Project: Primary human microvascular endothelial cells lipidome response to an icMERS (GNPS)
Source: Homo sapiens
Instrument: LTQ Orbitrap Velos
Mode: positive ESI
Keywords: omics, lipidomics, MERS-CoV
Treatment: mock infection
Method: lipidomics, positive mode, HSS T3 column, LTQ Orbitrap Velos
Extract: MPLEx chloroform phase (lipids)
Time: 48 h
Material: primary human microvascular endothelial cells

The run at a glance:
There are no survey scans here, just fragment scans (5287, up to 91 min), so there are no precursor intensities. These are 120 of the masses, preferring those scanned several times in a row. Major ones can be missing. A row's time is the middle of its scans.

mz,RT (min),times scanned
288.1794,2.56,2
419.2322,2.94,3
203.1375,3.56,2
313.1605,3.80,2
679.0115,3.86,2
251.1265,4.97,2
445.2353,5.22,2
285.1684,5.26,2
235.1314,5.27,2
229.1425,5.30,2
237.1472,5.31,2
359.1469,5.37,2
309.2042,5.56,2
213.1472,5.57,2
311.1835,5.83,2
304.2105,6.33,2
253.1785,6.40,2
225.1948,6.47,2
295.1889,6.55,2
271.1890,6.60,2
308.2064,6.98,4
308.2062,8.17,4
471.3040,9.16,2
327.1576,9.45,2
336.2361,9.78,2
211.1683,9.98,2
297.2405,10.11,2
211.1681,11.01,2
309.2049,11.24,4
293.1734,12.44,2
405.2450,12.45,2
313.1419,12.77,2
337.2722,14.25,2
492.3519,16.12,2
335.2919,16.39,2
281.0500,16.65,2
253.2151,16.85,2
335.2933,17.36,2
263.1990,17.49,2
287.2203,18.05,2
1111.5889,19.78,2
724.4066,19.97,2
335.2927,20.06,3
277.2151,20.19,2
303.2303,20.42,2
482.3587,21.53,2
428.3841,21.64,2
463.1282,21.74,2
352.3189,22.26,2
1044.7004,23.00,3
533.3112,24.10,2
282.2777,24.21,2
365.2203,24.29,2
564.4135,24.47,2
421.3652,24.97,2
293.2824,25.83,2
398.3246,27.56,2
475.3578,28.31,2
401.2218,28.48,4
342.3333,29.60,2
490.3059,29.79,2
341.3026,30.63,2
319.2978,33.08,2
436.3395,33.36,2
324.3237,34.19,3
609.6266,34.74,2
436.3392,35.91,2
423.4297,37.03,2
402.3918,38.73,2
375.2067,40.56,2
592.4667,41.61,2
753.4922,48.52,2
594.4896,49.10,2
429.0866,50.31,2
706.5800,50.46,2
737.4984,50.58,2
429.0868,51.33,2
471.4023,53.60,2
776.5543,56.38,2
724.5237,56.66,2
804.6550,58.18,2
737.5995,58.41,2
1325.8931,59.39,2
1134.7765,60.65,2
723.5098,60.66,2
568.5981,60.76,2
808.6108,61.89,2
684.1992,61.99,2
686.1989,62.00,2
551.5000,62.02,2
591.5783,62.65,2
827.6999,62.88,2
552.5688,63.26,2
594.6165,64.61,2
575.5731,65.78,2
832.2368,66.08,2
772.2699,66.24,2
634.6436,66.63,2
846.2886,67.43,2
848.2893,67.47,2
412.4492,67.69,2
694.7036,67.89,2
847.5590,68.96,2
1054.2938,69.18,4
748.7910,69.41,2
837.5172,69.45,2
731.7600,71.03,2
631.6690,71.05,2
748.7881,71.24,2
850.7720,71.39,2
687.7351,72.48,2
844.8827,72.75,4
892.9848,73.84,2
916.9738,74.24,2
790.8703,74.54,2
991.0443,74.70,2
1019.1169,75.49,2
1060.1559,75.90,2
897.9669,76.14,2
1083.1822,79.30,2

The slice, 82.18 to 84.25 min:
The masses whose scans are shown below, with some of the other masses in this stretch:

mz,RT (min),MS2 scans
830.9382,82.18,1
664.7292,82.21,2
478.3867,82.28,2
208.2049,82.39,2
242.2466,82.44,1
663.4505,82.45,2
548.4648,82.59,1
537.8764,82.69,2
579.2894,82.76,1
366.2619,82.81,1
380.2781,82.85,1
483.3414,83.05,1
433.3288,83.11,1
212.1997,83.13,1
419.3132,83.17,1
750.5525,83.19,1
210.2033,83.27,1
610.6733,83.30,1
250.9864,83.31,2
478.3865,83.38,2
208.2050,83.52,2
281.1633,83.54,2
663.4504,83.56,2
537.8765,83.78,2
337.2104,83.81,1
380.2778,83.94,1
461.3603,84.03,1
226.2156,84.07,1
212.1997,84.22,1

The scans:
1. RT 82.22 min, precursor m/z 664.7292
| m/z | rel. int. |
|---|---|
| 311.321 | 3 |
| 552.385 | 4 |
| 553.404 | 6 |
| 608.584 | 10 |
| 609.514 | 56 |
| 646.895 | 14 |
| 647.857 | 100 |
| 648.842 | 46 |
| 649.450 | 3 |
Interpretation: Likely inorganic or metal-containing ion.

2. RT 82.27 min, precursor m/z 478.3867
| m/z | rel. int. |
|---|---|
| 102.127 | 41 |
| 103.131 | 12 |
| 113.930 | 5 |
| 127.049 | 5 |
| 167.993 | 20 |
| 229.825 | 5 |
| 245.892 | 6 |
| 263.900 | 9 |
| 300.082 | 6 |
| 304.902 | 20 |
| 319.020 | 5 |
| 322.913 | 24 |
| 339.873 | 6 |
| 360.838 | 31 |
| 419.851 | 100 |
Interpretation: Best ion formula, uncertain: C29H52NO4+. This scan alone may not settle the call. Much of the strong signal is not assigned to this ion.

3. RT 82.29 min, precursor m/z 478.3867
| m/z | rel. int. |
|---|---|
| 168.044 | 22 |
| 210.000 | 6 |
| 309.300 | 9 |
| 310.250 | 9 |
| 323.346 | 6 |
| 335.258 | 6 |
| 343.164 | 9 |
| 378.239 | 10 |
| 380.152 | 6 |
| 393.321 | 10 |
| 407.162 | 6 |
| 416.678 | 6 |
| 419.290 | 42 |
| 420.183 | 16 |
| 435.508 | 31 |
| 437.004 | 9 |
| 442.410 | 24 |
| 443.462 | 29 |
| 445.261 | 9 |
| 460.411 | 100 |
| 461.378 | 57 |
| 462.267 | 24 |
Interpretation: Best ion formula, uncertain: C29H52NO4+. Much of the strong signal is not assigned to this ion.

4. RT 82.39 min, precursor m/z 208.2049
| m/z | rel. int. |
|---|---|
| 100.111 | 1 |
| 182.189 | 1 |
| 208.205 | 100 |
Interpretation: Composition C14H26N+; not identified further.
Fragment ions:
  100.111 C6H14N+
  182.189 C12H24N+ (C2H2 lost)
  208.205 precursor

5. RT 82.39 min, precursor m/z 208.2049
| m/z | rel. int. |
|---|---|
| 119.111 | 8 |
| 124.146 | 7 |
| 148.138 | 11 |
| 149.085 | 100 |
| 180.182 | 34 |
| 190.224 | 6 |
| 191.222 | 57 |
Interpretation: Best ion formula, uncertain: C14H26N+. Much of the strong signal is not assigned to this ion.

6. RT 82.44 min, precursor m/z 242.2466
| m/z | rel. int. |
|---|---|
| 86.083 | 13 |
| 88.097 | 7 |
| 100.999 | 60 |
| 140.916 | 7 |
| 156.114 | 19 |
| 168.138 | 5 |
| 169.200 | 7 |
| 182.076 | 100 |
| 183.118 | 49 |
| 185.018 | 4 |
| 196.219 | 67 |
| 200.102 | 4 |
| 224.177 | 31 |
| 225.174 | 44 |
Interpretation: Best ion formula, uncertain: C15H32NO+. This scan alone may not settle the call. Much of the strong signal is not assigned to this ion.

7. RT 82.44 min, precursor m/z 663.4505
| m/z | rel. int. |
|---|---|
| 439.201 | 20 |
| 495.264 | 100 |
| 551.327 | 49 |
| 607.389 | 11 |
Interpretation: [M+H]+, C42H63O4P, CC(C)(C)c1ccc(OP(=O)(Oc2ccc(C(C)(C)C)cc2C(C)(C)C)Oc2ccc(C(C)(C)C)cc2C(C)(C)C)c(C(C)(C)C)c1, Tris(2,4-di-tert-butylphenyl)phosphate [level 2].
Fragment ions:
  439.201 C26H32O4P+
  495.264 C30H40O4P+
  551.327 C34H48O4P+
  607.389 C38H56O4P+ (C4H8 lost)

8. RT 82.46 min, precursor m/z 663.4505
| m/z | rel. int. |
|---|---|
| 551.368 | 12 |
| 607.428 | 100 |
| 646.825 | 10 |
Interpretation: Composition C42H64O4P+; not identified further. This scan alone may not settle the call.

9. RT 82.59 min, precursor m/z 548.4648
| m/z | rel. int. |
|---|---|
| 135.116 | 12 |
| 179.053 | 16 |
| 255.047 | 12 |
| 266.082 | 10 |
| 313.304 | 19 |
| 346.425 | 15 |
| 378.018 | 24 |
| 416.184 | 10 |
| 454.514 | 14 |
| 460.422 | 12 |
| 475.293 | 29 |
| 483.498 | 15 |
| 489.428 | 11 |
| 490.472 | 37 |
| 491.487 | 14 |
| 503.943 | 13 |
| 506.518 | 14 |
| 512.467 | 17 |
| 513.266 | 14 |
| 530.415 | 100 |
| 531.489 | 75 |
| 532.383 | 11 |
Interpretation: Best ion formula, uncertain: C34H62NO4+. This scan alone may not settle the call.

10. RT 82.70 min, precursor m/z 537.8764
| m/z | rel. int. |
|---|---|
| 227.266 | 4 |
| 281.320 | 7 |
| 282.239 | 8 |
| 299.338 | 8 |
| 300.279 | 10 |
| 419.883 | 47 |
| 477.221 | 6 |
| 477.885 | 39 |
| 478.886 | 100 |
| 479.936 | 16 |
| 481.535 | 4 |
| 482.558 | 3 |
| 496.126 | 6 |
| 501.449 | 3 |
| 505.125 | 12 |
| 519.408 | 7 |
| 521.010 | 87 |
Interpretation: Likely inorganic or metal-containing ion. This scan alone may not settle the call.

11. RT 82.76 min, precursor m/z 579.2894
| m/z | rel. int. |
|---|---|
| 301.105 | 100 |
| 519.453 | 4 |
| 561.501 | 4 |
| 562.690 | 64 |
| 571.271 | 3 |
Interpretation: Best ion formula, uncertain: C32H44NaO8+. This scan alone may not settle the call.
Fragment ions:
  301.105 C17H17O5+

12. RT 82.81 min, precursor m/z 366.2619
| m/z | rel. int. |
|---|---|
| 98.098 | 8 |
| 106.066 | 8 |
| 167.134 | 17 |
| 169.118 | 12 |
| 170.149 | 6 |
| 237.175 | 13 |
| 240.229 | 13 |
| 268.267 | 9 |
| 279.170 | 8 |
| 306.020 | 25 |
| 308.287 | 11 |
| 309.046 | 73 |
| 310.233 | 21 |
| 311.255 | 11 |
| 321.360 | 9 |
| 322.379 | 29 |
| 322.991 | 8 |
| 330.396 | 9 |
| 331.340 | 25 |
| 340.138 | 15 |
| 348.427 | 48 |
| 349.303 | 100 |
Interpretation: Best ion formula, uncertain: C21H36NO4+. This scan alone may not settle the call. Much of the strong signal is not assigned to this ion.

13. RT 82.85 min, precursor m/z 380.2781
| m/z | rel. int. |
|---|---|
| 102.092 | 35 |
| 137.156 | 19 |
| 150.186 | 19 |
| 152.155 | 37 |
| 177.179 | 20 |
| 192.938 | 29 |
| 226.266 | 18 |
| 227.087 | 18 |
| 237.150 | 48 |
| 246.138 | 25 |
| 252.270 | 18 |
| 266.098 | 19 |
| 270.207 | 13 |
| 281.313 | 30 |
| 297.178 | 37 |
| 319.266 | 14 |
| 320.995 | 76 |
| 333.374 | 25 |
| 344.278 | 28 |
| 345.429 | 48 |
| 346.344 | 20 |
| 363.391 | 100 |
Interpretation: Best ion formula, uncertain: C22H38NO4+.

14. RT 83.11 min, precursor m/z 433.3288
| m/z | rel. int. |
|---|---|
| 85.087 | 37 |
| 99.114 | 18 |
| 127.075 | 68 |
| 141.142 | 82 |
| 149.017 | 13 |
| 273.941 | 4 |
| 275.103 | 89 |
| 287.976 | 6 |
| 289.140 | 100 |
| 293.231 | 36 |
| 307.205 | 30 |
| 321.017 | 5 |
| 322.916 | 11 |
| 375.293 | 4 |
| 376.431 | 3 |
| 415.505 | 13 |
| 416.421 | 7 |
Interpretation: Best ion formula, uncertain: C27H45O4+. Much of the strong signal is not assigned to this ion.

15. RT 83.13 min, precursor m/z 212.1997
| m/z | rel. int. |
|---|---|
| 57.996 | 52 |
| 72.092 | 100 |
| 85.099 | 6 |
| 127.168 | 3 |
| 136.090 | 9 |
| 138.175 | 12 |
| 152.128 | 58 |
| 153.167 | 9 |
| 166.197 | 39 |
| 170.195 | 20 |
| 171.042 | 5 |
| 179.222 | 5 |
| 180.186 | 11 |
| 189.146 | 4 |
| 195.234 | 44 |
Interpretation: Composition C13H26NO+; not identified further.

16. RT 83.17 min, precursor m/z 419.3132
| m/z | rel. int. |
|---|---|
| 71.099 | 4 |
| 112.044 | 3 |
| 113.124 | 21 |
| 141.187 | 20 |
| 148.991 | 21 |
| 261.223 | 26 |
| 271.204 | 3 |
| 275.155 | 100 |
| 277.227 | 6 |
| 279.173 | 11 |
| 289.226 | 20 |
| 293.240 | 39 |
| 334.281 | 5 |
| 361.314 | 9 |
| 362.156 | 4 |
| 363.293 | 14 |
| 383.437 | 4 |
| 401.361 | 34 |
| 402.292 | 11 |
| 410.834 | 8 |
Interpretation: Best ion formula, uncertain: C26H43O4+. This scan alone may not settle the call. Much of the strong signal is not assigned to this ion.

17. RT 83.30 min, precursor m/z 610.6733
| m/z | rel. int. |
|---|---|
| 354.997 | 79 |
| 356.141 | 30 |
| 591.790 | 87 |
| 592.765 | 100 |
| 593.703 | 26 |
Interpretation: Likely inorganic or metal-containing ion.

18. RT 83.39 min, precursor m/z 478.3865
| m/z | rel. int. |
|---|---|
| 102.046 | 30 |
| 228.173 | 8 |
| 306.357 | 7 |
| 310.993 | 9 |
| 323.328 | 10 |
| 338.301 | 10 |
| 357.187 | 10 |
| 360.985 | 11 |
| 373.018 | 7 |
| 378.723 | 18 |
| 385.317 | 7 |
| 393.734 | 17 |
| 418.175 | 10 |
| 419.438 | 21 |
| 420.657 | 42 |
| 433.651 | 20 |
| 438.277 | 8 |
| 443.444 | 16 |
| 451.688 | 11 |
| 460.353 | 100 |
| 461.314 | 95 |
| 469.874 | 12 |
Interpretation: Best ion formula, uncertain: C29H52NO4+.

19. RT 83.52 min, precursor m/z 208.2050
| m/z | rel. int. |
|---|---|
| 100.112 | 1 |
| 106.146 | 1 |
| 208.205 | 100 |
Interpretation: Composition C14H26N+; not identified further. This scan alone may not settle the call.
Fragment ions:
  100.112 C6H14N+
  208.205 precursor

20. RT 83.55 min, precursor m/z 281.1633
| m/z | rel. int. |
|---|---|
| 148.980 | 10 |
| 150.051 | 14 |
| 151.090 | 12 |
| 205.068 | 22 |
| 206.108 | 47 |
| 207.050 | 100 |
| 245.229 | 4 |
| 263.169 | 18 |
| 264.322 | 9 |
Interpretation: Best ion formula, uncertain: C18H21N2O+. This scan alone may not settle the call. Much of the strong signal is not assigned to this ion.

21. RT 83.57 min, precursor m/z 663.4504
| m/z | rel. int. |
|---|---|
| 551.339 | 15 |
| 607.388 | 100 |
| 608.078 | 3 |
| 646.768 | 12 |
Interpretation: Likely Tris(2,4-di-tert-butylphenyl)phosphate, CC(C)(C)c1ccc(OP(=O)(Oc2ccc(C(C)(C)C)cc2C(C)(C)C)Oc2ccc(C(C)(C)C)cc2C(C)(C)C)c(C(C)(C)C)c1 (C42H63O4P, [M+H]+). This scan alone may not settle the call.
Ranked candidates for C42H63O4P [M+H]+:
  0.74 Tris(2,4-di-tert-butylphenyl)phosphate, CC(C)(C)c1ccc(OP(=O)(Oc2ccc(C(C)(C)C)cc2C(C)(C)C)Oc2ccc(C(C)(C)C)cc2C(C)(C)C)c(C(C)(C)C)c1
  0.04 tris(3,5-ditert-butylphenyl) phosphate, CC(C)(C)c1cc(OP(=O)(Oc2cc(C(C)(C)C)cc(C(C)(C)C)c2)Oc2cc(C(C)(C)C)cc(C(C)(C)C)c2)cc(C(C)(C)C)c1
  0.22 something else
Fragment ions:
  607.388 C38H56O4P+ (C4H8 lost)

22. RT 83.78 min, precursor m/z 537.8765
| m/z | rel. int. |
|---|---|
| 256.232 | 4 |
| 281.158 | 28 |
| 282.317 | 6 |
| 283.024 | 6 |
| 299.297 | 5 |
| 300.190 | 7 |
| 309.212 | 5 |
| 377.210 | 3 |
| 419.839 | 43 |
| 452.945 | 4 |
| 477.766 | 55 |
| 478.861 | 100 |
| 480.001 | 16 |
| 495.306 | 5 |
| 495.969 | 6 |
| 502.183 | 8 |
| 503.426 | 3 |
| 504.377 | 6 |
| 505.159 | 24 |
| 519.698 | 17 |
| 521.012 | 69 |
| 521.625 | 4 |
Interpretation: Likely inorganic or metal-containing ion. This scan alone may not settle the call.

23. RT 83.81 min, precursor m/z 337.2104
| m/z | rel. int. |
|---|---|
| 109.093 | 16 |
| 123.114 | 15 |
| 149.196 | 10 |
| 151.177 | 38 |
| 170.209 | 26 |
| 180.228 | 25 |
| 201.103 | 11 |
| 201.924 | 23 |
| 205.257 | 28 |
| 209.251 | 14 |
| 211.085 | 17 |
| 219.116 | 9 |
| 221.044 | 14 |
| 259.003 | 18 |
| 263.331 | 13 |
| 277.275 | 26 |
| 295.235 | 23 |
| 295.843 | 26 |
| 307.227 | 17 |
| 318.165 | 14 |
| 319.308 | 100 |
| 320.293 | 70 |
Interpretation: Best ion formula, uncertain: C18H29N2O4+.

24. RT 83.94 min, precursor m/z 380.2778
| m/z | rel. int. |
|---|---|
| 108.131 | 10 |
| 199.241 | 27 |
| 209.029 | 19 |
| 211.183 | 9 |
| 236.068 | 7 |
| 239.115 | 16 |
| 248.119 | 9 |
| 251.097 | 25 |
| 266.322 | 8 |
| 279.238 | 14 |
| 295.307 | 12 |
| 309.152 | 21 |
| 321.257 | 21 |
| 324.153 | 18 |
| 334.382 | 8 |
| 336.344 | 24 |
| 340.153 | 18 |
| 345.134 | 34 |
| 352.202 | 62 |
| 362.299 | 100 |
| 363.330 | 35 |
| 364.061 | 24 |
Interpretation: Best ion formula, uncertain: C22H38NO4+.

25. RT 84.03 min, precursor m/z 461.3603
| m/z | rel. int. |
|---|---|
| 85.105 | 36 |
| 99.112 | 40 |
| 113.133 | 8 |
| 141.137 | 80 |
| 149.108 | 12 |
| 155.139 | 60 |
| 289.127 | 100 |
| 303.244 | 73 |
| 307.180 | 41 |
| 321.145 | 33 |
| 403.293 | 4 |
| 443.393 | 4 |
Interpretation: Best ion formula, uncertain: C29H49O4+. This ion alone may not settle the call. Much of the strong signal is not assigned to this ion.

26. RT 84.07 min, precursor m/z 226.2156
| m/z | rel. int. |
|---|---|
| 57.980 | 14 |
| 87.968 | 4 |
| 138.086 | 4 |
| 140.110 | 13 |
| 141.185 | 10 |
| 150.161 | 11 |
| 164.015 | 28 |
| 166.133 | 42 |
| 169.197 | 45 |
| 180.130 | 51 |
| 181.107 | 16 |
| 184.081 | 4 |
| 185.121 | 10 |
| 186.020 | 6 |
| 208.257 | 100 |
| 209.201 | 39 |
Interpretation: Best ion formula, uncertain: C14H28NO+. This ion alone may not settle the call. Much of the strong signal is not assigned to this ion.

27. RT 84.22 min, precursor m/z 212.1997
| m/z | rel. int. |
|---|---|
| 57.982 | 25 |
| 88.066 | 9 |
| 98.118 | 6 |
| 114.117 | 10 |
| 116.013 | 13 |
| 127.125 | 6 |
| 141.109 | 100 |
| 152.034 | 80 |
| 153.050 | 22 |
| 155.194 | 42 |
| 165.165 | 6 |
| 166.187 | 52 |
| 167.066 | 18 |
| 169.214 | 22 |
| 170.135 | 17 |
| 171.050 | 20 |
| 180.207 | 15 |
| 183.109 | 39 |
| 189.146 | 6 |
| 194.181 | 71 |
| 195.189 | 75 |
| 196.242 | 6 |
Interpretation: Best ion formula, uncertain: C13H26NO+. Much of the strong signal is not assigned to this ion.

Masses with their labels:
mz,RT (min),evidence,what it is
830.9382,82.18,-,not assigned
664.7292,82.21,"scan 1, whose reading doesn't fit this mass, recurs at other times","not assigned (perhaps background, or a peak's tail)"
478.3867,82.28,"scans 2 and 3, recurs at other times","tentatively C29H52NO4+ (the spectrum may be mixed) (perhaps background, or a peak's tail)"
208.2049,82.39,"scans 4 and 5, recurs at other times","C14H26N+ (perhaps background, or a peak's tail)"
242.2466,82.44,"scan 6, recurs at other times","tentatively C15H32NO+ (the spectrum may be mixed) (perhaps background, or a peak's tail)"
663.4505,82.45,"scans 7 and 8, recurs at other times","putatively Tris(2,4-di-tert-butylphenyl)phosphate, C42H63O4P [M+H]+, usually a lab contaminant (perhaps background, or a peak's tail)"
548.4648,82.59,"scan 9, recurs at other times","tentatively C34H62NO4+ (perhaps background, or a peak's tail)"
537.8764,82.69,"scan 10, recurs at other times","probably an inorganic or metal-containing ion (perhaps background, or a peak's tail)"
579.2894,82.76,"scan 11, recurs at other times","tentatively C32H44NaO8+ (perhaps background, or a peak's tail)"
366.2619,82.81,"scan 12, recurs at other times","tentatively C21H36NO4+ (the spectrum may be mixed) (perhaps background, or a peak's tail)"
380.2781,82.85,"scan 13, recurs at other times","tentatively C22H38NO4+ (perhaps background, or a peak's tail)"
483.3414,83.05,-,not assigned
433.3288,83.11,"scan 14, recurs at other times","tentatively C27H45O4+ (the spectrum may be mixed) (perhaps background, or a peak's tail)"
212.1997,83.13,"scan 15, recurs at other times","probably C13H26NO+ (perhaps background, or a peak's tail)"
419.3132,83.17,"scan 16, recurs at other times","tentatively C26H43O4+ (the spectrum may be mixed) (perhaps background, or a peak's tail)"
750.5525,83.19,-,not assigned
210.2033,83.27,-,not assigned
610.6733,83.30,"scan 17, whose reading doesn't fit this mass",not assigned
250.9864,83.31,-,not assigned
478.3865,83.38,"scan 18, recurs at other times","tentatively C29H52NO4+ (perhaps background, or a peak's tail)"
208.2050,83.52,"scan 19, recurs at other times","probably C14H26N+ (perhaps background, or a peak's tail)"
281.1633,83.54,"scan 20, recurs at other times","tentatively C18H21N2O+ (the spectrum may be mixed) (perhaps background, or a peak's tail)"
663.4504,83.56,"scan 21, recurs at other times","likely Tris(2,4-di-tert-butylphenyl)phosphate, C42H63O4P [M+H]+, usually a lab contaminant (perhaps background, or a peak's tail)"
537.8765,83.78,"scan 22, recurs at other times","probably an inorganic or metal-containing ion (perhaps background, or a peak's tail)"
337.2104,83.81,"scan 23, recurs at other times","tentatively C18H29N2O4+ (perhaps background, or a peak's tail)"
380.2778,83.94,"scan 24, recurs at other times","tentatively C22H38NO4+ (perhaps background, or a peak's tail)"
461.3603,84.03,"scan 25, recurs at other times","tentatively C29H49O4+ (the spectrum may be mixed) (perhaps background, or a peak's tail)"
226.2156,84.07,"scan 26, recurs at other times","tentatively C14H28NO+ (the spectrum may be mixed) (perhaps background, or a peak's tail)"
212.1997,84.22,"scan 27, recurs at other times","tentatively C13H26NO+ (the spectrum may be mixed) (perhaps background, or a peak's tail)"